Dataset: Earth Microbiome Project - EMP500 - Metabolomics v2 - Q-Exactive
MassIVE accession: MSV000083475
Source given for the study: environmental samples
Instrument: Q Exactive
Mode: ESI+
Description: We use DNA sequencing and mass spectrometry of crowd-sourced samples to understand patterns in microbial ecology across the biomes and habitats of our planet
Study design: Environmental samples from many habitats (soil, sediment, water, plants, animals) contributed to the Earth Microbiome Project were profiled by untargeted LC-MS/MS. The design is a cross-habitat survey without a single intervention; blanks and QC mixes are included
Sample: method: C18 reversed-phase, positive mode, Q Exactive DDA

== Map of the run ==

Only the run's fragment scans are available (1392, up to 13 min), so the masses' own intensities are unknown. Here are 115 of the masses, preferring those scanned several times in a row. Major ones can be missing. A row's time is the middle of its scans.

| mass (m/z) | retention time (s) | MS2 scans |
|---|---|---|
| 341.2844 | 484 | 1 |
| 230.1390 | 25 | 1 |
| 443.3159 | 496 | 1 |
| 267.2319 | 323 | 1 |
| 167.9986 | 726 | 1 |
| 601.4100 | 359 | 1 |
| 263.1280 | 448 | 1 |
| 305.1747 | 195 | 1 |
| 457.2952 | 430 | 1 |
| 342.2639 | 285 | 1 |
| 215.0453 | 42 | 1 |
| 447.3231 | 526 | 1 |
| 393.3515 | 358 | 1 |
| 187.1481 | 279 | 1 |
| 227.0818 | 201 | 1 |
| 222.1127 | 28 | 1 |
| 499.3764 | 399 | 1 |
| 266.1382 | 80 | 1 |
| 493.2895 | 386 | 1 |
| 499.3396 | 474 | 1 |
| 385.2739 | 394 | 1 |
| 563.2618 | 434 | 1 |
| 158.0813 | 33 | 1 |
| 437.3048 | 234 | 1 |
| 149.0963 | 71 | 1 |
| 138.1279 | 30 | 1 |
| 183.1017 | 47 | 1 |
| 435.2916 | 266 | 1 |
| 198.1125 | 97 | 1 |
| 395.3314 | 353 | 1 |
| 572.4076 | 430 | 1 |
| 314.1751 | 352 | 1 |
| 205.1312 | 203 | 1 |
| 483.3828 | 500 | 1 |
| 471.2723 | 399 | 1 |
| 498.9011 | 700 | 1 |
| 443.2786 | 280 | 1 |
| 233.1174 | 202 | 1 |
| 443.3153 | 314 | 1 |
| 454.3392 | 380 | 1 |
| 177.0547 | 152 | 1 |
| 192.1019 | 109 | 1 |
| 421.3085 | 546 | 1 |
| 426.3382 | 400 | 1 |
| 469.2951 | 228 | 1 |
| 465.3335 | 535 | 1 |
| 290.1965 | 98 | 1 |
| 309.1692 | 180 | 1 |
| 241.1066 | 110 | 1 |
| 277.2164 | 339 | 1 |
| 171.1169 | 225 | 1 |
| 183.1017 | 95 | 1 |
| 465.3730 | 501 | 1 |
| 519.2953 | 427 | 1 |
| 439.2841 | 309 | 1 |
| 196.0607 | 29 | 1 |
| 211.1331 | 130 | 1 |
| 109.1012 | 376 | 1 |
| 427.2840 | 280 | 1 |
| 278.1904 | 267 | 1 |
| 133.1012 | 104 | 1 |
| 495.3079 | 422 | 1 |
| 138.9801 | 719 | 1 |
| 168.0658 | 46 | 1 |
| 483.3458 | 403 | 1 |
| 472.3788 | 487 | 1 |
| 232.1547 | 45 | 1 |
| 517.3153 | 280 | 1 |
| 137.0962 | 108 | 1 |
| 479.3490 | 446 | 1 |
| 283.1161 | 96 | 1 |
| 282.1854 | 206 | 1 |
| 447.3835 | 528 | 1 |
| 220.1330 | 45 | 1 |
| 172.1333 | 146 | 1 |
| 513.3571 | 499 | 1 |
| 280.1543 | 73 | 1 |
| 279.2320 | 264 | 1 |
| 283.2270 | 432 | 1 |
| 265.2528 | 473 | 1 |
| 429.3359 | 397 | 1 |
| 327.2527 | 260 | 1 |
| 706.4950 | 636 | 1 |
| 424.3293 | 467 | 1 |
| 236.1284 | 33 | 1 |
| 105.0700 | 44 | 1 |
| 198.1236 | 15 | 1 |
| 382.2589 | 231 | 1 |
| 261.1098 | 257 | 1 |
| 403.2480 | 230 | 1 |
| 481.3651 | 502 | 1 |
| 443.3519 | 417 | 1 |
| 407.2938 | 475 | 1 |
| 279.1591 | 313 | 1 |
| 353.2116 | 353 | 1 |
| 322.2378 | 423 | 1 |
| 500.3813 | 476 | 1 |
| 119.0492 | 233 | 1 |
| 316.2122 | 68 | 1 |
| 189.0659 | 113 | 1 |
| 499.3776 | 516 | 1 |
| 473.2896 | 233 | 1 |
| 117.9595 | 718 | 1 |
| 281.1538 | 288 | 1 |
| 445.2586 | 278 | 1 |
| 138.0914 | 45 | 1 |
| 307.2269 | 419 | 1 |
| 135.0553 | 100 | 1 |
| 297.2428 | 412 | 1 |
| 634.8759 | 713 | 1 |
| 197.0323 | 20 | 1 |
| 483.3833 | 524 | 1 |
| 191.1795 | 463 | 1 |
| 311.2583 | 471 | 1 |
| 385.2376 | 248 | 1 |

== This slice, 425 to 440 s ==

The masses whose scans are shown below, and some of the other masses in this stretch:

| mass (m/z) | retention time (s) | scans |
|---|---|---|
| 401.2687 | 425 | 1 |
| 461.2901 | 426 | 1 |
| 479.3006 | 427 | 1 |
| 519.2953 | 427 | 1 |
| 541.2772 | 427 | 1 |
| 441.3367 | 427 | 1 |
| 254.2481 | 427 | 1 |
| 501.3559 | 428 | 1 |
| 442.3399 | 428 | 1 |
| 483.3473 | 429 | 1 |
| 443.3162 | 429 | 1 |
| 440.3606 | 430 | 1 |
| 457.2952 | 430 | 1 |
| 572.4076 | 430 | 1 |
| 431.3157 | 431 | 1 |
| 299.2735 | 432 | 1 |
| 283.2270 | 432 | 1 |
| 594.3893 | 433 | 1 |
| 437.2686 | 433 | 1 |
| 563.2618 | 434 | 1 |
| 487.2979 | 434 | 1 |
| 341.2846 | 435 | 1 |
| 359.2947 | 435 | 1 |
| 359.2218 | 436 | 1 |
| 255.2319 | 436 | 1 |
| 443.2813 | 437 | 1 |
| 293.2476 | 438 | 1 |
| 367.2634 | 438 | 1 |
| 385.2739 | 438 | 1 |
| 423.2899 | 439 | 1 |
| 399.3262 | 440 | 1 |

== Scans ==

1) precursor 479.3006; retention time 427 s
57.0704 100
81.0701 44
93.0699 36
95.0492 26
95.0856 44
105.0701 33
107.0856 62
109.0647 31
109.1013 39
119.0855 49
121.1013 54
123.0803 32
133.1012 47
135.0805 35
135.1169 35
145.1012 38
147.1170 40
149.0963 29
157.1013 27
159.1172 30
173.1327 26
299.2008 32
The ion is C27H43O7+.
Peak formulas, by exact mass:
- m/z 57.0704 C4H9+
- m/z 81.0701 C6H9+
- m/z 93.0699 C7H9+
- m/z 95.0492 C6H7O+
- m/z 95.0856 C7H11+
- m/z 105.0701 C8H9+
- m/z 107.0856 C8H11+
- m/z 109.0647 C7H9O+
- m/z 109.1013 C8H13+
- m/z 119.0855 C9H11+
- m/z 123.0803 C8H11O+
- m/z 135.0805 C9H11O+
- m/z 149.0963 C10H13O+
- m/z 299.2008 C20H27O2+

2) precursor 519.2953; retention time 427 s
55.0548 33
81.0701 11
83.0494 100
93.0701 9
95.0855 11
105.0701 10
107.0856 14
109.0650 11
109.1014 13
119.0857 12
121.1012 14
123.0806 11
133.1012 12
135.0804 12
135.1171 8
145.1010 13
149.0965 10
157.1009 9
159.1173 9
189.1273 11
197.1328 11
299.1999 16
Ion C29H43O8+, likely [M+H]+ of C29H42O8; structure open.
Peak formulas, by exact mass:
- m/z 55.0548 C4H7+
- m/z 81.0701 C6H9+
- m/z 83.0494 C5H7O+
- m/z 93.0701 C7H9+
- m/z 95.0855 C7H11+
- m/z 105.0701 C8H9+
- m/z 107.0856 C8H11+
- m/z 109.0650 C7H9O+
- m/z 109.1014 C8H13+
- m/z 119.0857 C9H11+
- m/z 123.0806 C8H11O+
- m/z 135.0804 C9H11O+
- m/z 149.0965 C10H13O+
- m/z 189.1273 C13H17O+
- m/z 197.1328 C15H17+
- m/z 299.1999 C20H27O2+

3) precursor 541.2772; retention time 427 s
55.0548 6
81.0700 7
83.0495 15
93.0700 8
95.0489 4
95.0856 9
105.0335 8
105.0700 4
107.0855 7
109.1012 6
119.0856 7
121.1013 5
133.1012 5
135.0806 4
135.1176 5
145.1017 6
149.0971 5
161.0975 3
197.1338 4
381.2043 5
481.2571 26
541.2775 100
Appears at about the same time as scan 2, and together they fit one molecule, C29H42O8, as [M+H]+ there and [M+Na]+ here. That would make the ion C29H42NaO8+.
Peak formulas, by exact mass:
- m/z 55.0548 C4H7+
- m/z 81.0700 C6H9+
- m/z 83.0495 C5H7O+
- m/z 93.0700 C7H9+
- m/z 95.0489 C6H7O+
- m/z 95.0856 C7H11+
- m/z 105.0335 C7H5O+
- m/z 105.0700 C8H9+
- m/z 107.0855 C8H11+
- m/z 109.1012 C8H13+
- m/z 119.0856 C9H11+
- m/z 135.0806 C9H11O+
- m/z 149.0971 C10H13O+
- m/z 381.2043 C22H30NaO4+
- m/z 481.2571 C27H38NaO6+ (loss of C2H4O2)
- m/z 541.2775 precursor

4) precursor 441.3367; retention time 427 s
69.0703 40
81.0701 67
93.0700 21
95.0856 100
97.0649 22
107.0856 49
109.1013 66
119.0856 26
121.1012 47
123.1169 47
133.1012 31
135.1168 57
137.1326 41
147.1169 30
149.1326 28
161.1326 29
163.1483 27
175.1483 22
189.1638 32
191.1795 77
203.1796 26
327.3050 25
The ion is C29H45O3+.
Peak formulas, by exact mass:
- m/z 69.0703 C5H9+
- m/z 81.0701 C6H9+
- m/z 93.0700 C7H9+
- m/z 95.0856 C7H11+
- m/z 97.0649 C6H9O+
- m/z 107.0856 C8H11+
- m/z 109.1013 C8H13+
- m/z 119.0856 C9H11+
- m/z 137.1326 C10H17+
- m/z 163.1483 C12H19+
- m/z 189.1638 C14H21+
- m/z 191.1795 C14H23+
- m/z 203.1796 C15H23+
- m/z 327.3050 C24H39+

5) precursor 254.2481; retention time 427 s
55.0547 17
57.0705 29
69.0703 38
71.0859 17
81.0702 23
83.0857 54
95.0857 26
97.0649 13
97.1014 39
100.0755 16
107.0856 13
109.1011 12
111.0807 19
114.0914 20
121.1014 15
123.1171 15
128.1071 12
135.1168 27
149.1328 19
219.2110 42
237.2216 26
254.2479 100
Ion C16H32NO+, likely [M+H]+ of C16H31NO; structure open.
Peak formulas, by exact mass:
- m/z 55.0547 C4H7+
- m/z 57.0705 C4H9+
- m/z 69.0703 C5H9+
- m/z 71.0859 C5H11+
- m/z 81.0702 C6H9+
- m/z 83.0857 C6H11+
- m/z 95.0857 C7H11+
- m/z 97.0649 C6H9O+
- m/z 97.1014 C7H13+
- m/z 100.0755 C5H10NO+
- m/z 107.0856 C8H11+
- m/z 109.1011 C8H13+
- m/z 111.0807 C7H11O+
- m/z 114.0914 C6H12NO+
- m/z 128.1071 C7H14NO+
- m/z 219.2110 C16H27+ (loss of H2O + NH3)
- m/z 237.2216 C16H29O+ (loss of NH3)
- m/z 254.2479 precursor

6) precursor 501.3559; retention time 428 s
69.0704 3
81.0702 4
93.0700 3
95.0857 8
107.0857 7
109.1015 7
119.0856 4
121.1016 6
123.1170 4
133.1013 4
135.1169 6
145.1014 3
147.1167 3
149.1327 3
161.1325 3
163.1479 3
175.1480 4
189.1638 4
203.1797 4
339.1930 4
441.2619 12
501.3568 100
Ion C31H49O5+, likely [M+H]+ of C31H48O5; structure open.
Peak formulas, by exact mass:
- m/z 69.0704 C5H9+
- m/z 81.0702 C6H9+
- m/z 93.0700 C7H9+
- m/z 95.0857 C7H11+
- m/z 107.0857 C8H11+
- m/z 109.1015 C8H13+
- m/z 119.0856 C9H11+
- m/z 163.1479 C12H19+
- m/z 189.1638 C14H21+
- m/z 203.1797 C15H23+
- m/z 501.3568 precursor

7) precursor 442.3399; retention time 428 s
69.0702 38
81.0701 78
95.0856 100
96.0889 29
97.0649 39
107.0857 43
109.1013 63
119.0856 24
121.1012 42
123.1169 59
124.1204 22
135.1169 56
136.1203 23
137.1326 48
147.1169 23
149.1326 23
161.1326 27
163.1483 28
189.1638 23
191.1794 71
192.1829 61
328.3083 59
The ion is C29H45O3+. What was isolated is the M+1 isotope of that ion.

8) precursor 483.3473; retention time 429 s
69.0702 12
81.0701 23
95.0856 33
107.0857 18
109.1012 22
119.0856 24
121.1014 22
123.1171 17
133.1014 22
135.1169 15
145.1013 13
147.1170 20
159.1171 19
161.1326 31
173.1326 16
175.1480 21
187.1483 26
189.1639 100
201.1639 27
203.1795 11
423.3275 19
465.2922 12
The ion is C31H47O4+. Likely class: Prenol lipids.
Peak formulas, by exact mass:
- m/z 69.0702 C5H9+
- m/z 81.0701 C6H9+
- m/z 95.0856 C7H11+
- m/z 107.0857 C8H11+
- m/z 109.1012 C8H13+
- m/z 119.0856 C9H11+
- m/z 189.1639 C14H21+
- m/z 201.1639 C15H21+
- m/z 203.1795 C15H23+
- m/z 423.3275 C29H43O2+ (loss of C2H4O2)

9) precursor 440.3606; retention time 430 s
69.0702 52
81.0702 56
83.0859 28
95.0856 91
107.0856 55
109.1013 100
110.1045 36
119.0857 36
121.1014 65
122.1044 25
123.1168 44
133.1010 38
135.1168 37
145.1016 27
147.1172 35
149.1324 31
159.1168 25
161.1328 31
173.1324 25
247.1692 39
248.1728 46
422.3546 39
Low-mass fragments fit 119.0857 C9H11+, 109.1013 C8H13+, 107.0856 C8H11+, 95.0856 C7H11+, 83.0859 C6H11+, 81.0702 C6H9+, 69.0702 C5H9+.

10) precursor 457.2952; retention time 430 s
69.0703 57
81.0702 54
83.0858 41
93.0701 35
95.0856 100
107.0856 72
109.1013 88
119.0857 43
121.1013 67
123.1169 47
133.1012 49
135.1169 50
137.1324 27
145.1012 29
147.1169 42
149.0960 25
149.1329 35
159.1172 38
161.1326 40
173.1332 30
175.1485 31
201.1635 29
The ion is C28H41O5+. This scan alone may not settle the call.
Peak formulas, by exact mass:
- m/z 69.0703 C5H9+
- m/z 81.0702 C6H9+
- m/z 83.0858 C6H11+
- m/z 93.0701 C7H9+
- m/z 95.0856 C7H11+
- m/z 107.0856 C8H11+
- m/z 109.1013 C8H13+
- m/z 119.0857 C9H11+
- m/z 137.1324 C10H17+
- m/z 149.0960 C10H13O+
- m/z 201.1635 C15H21+

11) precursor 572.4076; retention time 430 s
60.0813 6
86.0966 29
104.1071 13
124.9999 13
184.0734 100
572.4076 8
A weak lead: LPC 23:2 or its isomer PC O-23:2, C31H60NO7P, [M+H-H2O]+.
Peak formulas, by exact mass:
- m/z 60.0813 C3H10N+
- m/z 86.0966 C5H12N+
- m/z 104.1071 C5H14NO+
- m/z 124.9999 C2H6O4P+
- m/z 184.0734 C5H15NO4P+
- m/z 572.4076 precursor

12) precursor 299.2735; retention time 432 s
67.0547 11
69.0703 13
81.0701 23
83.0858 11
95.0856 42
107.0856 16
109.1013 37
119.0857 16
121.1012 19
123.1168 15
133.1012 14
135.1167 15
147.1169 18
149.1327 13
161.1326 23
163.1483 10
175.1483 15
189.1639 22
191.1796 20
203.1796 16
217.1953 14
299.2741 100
The ion is C22H35+.
Peak formulas, by exact mass:
- m/z 67.0547 C5H7+
- m/z 69.0703 C5H9+
- m/z 81.0701 C6H9+
- m/z 83.0858 C6H11+
- m/z 95.0856 C7H11+
- m/z 107.0856 C8H11+
- m/z 109.1013 C8H13+
- m/z 119.0857 C9H11+
- m/z 163.1483 C12H19+
- m/z 189.1639 C14H21+
- m/z 191.1796 C14H23+
- m/z 203.1796 C15H23+ (loss of C7H12)
- m/z 217.1953 C16H25+ (loss of C6H10)
- m/z 299.2741 precursor

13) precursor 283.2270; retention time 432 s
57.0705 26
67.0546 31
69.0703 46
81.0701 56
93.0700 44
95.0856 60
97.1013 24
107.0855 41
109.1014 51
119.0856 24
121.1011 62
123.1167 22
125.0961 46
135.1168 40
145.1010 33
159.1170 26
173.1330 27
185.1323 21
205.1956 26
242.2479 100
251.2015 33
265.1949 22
The ion is C17H31O3+.
Peak formulas, by exact mass:
- m/z 57.0705 C4H9+
- m/z 67.0546 C5H7+
- m/z 69.0703 C5H9+
- m/z 81.0701 C6H9+
- m/z 93.0700 C7H9+
- m/z 95.0856 C7H11+
- m/z 97.1013 C7H13+
- m/z 107.0855 C8H11+
- m/z 109.1014 C8H13+
- m/z 119.0856 C9H11+
- m/z 125.0961 C8H13O+
- m/z 185.1323 C14H17+
- m/z 205.1956 C15H25+ (loss of C2H6O3)
- m/z 251.2015 C16H27O2+ (loss of CH4O)

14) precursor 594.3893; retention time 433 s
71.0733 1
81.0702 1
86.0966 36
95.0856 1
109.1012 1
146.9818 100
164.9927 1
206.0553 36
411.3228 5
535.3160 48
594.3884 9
Ion C31H58NNaO6P+, likely [M+Na]+ of C31H58NO6P; structure open.
Peak formulas, by exact mass:
- m/z 86.0966 C5H12N+
- m/z 146.9818 C2H5NaO4P+
- m/z 206.0553 C5H14NNaO4P+
- m/z 535.3160 C28H49NaO6P+ (loss of C3H9N)
- m/z 594.3884 precursor

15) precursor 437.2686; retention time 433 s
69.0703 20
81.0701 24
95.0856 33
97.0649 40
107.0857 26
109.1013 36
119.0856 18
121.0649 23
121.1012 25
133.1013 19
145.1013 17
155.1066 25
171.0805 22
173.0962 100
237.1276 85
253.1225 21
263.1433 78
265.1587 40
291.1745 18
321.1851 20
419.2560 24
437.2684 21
Best ion formula, uncertain: C28H37O4+.
Peak formulas, by exact mass:
- m/z 69.0703 C5H9+
- m/z 81.0701 C6H9+
- m/z 95.0856 C7H11+
- m/z 97.0649 C6H9O+
- m/z 107.0857 C8H11+
- m/z 109.1013 C8H13+
- m/z 119.0856 C9H11+
- m/z 121.0649 C8H9O+
- m/z 155.1066 C9H15O2+
- m/z 171.0805 C12H11O+
- m/z 173.0962 C12H13O+
- m/z 237.1276 C17H17O+
- m/z 253.1225 C17H17O2+
- m/z 263.1433 C19H19O+
- m/z 265.1587 C19H21O+
- m/z 291.1745 C21H23O+
- m/z 321.1851 C22H25O2+
- m/z 437.2684 precursor

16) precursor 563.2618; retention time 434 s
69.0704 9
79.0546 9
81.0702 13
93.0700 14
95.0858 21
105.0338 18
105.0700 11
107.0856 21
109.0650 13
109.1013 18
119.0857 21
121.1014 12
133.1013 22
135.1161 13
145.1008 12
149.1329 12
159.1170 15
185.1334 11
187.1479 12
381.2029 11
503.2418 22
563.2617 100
Best ion formula, uncertain: C31H40NaO8+. Another ion of the same compound would help confirm this.
Peak formulas, by exact mass:
- m/z 69.0704 C5H9+
- m/z 79.0546 C6H7+
- m/z 81.0702 C6H9+
- m/z 93.0700 C7H9+
- m/z 95.0858 C7H11+
- m/z 105.0338 C7H5O+
- m/z 105.0700 C8H9+
- m/z 107.0856 C8H11+
- m/z 109.0650 C7H9O+
- m/z 109.1013 C8H13+
- m/z 119.0857 C9H11+
- m/z 185.1334 C14H17+
- m/z 381.2029 C22H30NaO4+
- m/z 503.2418 C29H36NaO6+ (loss of C2H4O2)
- m/z 563.2617 precursor

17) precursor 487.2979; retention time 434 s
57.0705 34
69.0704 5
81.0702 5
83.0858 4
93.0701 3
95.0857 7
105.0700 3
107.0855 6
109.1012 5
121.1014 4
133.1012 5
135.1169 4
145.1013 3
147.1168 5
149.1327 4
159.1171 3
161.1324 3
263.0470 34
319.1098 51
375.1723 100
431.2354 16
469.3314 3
Best ion formula, uncertain: C29H44O4P+.
Peak formulas, by exact mass:
- m/z 57.0705 C4H9+
- m/z 69.0704 C5H9+
- m/z 81.0702 C6H9+
- m/z 83.0858 C6H11+
- m/z 95.0857 C7H11+
- m/z 107.0855 C8H11+
- m/z 109.1012 C8H13+
- m/z 263.0470 C13H12O4P+
- m/z 319.1098 C17H20O4P+
- m/z 375.1723 C21H28O4P+
- m/z 431.2354 C25H36O4P+ (loss of C4H8)

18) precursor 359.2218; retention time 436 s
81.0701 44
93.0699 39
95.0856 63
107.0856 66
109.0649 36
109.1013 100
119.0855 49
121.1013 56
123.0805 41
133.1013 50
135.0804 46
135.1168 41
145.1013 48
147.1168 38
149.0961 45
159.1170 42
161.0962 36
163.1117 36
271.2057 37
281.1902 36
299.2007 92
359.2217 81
Level 3: related to the [M+H]+ ion of 7-ethenyl-1,4a,7-trimethyl-6-oxo-2,3,4,8,8a,9,10,10a-octahydrophenanthrene-1-carboxylic acid, C=CC1(C)CC2CCC3C(C)(C(=O)O)CCCC3(C)C2=CC1=O, with +C2H2O (+42.0106 Da). (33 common, 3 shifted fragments) Ion C22H31O4+, neutral C22H30O4. Treat the relationship as a lead only.
Peak formulas, by exact mass:
- m/z 81.0701 C6H9+
- m/z 93.0699 C7H9+
- m/z 95.0856 C7H11+
- m/z 107.0856 C8H11+
- m/z 109.0649 C7H9O+
- m/z 109.1013 C8H13+
- m/z 119.0855 C9H11+
- m/z 123.0805 C8H11O+
- m/z 135.0804 C9H11O+
- m/z 149.0961 C10H13O+
- m/z 161.0962 C11H13O+
- m/z 163.1117 C11H15O+
- m/z 271.2057 C19H27O+ (loss of C3H4O3)
- m/z 359.2217 precursor

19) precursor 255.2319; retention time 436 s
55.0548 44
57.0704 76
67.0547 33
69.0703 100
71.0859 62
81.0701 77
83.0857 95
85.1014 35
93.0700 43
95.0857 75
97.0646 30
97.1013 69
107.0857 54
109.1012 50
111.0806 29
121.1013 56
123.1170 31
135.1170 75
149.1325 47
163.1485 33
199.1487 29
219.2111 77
The ion is C16H31O2+.
Peak formulas, by exact mass:
- m/z 55.0548 C4H7+
- m/z 57.0704 C4H9+
- m/z 67.0547 C5H7+
- m/z 69.0703 C5H9+
- m/z 71.0859 C5H11+
- m/z 81.0701 C6H9+
- m/z 83.0857 C6H11+
- m/z 85.1014 C6H13+
- m/z 93.0700 C7H9+
- m/z 95.0857 C7H11+
- m/z 97.0646 C6H9O+
- m/z 97.1013 C7H13+
- m/z 107.0857 C8H11+
- m/z 109.1012 C8H13+
- m/z 111.0806 C7H11O+
- m/z 219.2111 C16H27+ (loss of 2 H2O)

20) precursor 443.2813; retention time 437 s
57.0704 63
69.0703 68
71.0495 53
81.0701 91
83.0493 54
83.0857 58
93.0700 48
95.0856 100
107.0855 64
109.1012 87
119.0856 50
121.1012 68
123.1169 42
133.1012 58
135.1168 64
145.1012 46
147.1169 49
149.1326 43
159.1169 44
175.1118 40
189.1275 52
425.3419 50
Best ion formula, uncertain: C27H39O5+.
Peak formulas, by exact mass:
- m/z 57.0704 C4H9+
- m/z 69.0703 C5H9+
- m/z 71.0495 C4H7O+
- m/z 81.0701 C6H9+
- m/z 83.0493 C5H7O+
- m/z 83.0857 C6H11+
- m/z 93.0700 C7H9+
- m/z 95.0856 C7H11+
- m/z 107.0855 C8H11+
- m/z 109.1012 C8H13+
- m/z 119.0856 C9H11+
- m/z 175.1118 C12H15O+
- m/z 189.1275 C13H17O+

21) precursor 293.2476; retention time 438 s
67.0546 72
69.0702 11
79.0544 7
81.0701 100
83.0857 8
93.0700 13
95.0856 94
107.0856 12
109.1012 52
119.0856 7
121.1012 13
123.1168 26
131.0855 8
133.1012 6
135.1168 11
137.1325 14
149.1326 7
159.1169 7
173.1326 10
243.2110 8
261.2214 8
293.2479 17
A weak lead: FA 18:3 methyl ester, C19H32O2, [M+H]+.
Peak formulas, by exact mass:
- m/z 67.0546 C5H7+
- m/z 69.0702 C5H9+
- m/z 79.0544 C6H7+
- m/z 81.0701 C6H9+
- m/z 83.0857 C6H11+
- m/z 93.0700 C7H9+
- m/z 95.0856 C7H11+
- m/z 107.0856 C8H11+
- m/z 109.1012 C8H13+
- m/z 119.0856 C9H11+
- m/z 137.1325 C10H17+
- m/z 243.2110 C18H27+
- m/z 261.2214 C18H29O+ (loss of CH4O)
- m/z 293.2479 precursor

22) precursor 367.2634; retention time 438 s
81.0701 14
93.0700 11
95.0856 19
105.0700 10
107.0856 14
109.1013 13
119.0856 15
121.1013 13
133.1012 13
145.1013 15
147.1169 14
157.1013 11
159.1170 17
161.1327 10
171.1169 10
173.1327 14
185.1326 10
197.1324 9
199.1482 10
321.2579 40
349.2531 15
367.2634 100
The ion is C25H35O2+.
Peak formulas, by exact mass:
- m/z 81.0701 C6H9+
- m/z 93.0700 C7H9+
- m/z 95.0856 C7H11+
- m/z 105.0700 C8H9+
- m/z 107.0856 C8H11+
- m/z 109.1013 C8H13+
- m/z 119.0856 C9H11+
- m/z 185.1326 C14H17+
- m/z 197.1324 C15H17+
- m/z 199.1482 C15H19+
- m/z 321.2579 C24H33+ (loss of CH2O2)
- m/z 349.2531 C25H33O+ (loss of H2O)
- m/z 367.2634 precursor

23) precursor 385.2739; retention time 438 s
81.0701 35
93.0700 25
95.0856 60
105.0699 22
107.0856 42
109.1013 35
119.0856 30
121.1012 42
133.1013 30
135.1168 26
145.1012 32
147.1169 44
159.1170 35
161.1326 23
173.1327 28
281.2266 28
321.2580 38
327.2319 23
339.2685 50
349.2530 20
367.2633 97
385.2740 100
The ion is C25H37O3+.
Peak formulas, by exact mass:
- m/z 81.0701 C6H9+
- m/z 93.0700 C7H9+
- m/z 95.0856 C7H11+
- m/z 105.0699 C8H9+
- m/z 107.0856 C8H11+
- m/z 109.1013 C8H13+
- m/z 119.0856 C9H11+
- m/z 281.2266 C21H29+
- m/z 321.2580 C24H33+ (loss of CH2O2 + H2O)
- m/z 327.2319 C22H31O2+ (loss of C3H6O)
- m/z 339.2685 C24H35O+ (loss of CH2O2)
- m/z 349.2530 C25H33O+ (loss of 2 H2O)
- m/z 367.2633 C25H35O2+ (loss of H2O)
- m/z 385.2740 precursor

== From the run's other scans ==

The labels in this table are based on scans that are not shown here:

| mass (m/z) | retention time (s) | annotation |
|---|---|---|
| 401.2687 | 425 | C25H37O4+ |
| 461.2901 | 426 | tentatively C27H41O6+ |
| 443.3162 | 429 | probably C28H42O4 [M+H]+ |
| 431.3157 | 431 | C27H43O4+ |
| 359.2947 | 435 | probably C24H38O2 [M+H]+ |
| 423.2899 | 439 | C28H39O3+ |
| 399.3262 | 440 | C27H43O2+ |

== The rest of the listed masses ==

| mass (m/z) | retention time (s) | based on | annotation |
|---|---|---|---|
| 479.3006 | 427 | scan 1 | C27H43O7+ |
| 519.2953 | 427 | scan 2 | probably C29H42O8 [M+H]+ |
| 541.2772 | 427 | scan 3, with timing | probably [M+Na]+ of the molecule that gives 519.2953 (C29H42O8) |
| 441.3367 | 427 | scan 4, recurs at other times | C29H45O3+ (perhaps background, or a peak's tail) |
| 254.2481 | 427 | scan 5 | probably C16H31NO [M+H]+ |
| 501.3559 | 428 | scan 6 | probably C31H48O5 [M+H]+ |
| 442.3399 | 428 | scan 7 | perhaps an isotope peak of C29H45O3+ |
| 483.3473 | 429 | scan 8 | C31H47O4+ |
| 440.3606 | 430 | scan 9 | not assigned |
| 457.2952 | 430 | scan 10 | probably C28H41O5+ |
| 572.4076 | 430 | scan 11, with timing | tentatively LPC 23:2 or its isomer PC O-23:2, C31H60NO7P [M+H-H2O]+, though it may just be [M+H]+ of the molecule that gives 594.3893 (C31H58NO6P) |
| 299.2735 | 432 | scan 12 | C22H35+ |
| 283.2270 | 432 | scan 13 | C17H31O3+ |
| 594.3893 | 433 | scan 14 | probably C31H58NO6P [M+Na]+ |
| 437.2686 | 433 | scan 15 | tentatively C28H37O4+ |
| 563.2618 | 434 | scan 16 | tentatively C31H40NaO8+ |
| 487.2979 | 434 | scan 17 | tentatively C29H44O4P+ |
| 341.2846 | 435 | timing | probably [M+H-H2O]+ of the molecule that gives 359.2947 (C24H38O2) |
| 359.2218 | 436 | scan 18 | probably C22H30O4 [M+H]+ |
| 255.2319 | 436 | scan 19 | C16H31O2+ |
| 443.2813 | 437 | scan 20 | tentatively C27H39O5+ |
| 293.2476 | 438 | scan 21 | tentatively FA 18:3 methyl ester, C19H32O2 [M+H]+ |
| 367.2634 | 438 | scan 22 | C25H35O2+ |
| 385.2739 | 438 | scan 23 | C25H37O3+ |

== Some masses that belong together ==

- At 427 s, 2 masses probably come from one molecule, C29H42O8: 519.2953 [M+H]+ and 541.2772 [M+Na]+.
- At 435 s, 2 masses probably come from one molecule, C24H38O2: 359.2947 [M+H]+ and 341.2846 [M+H-H2O]+.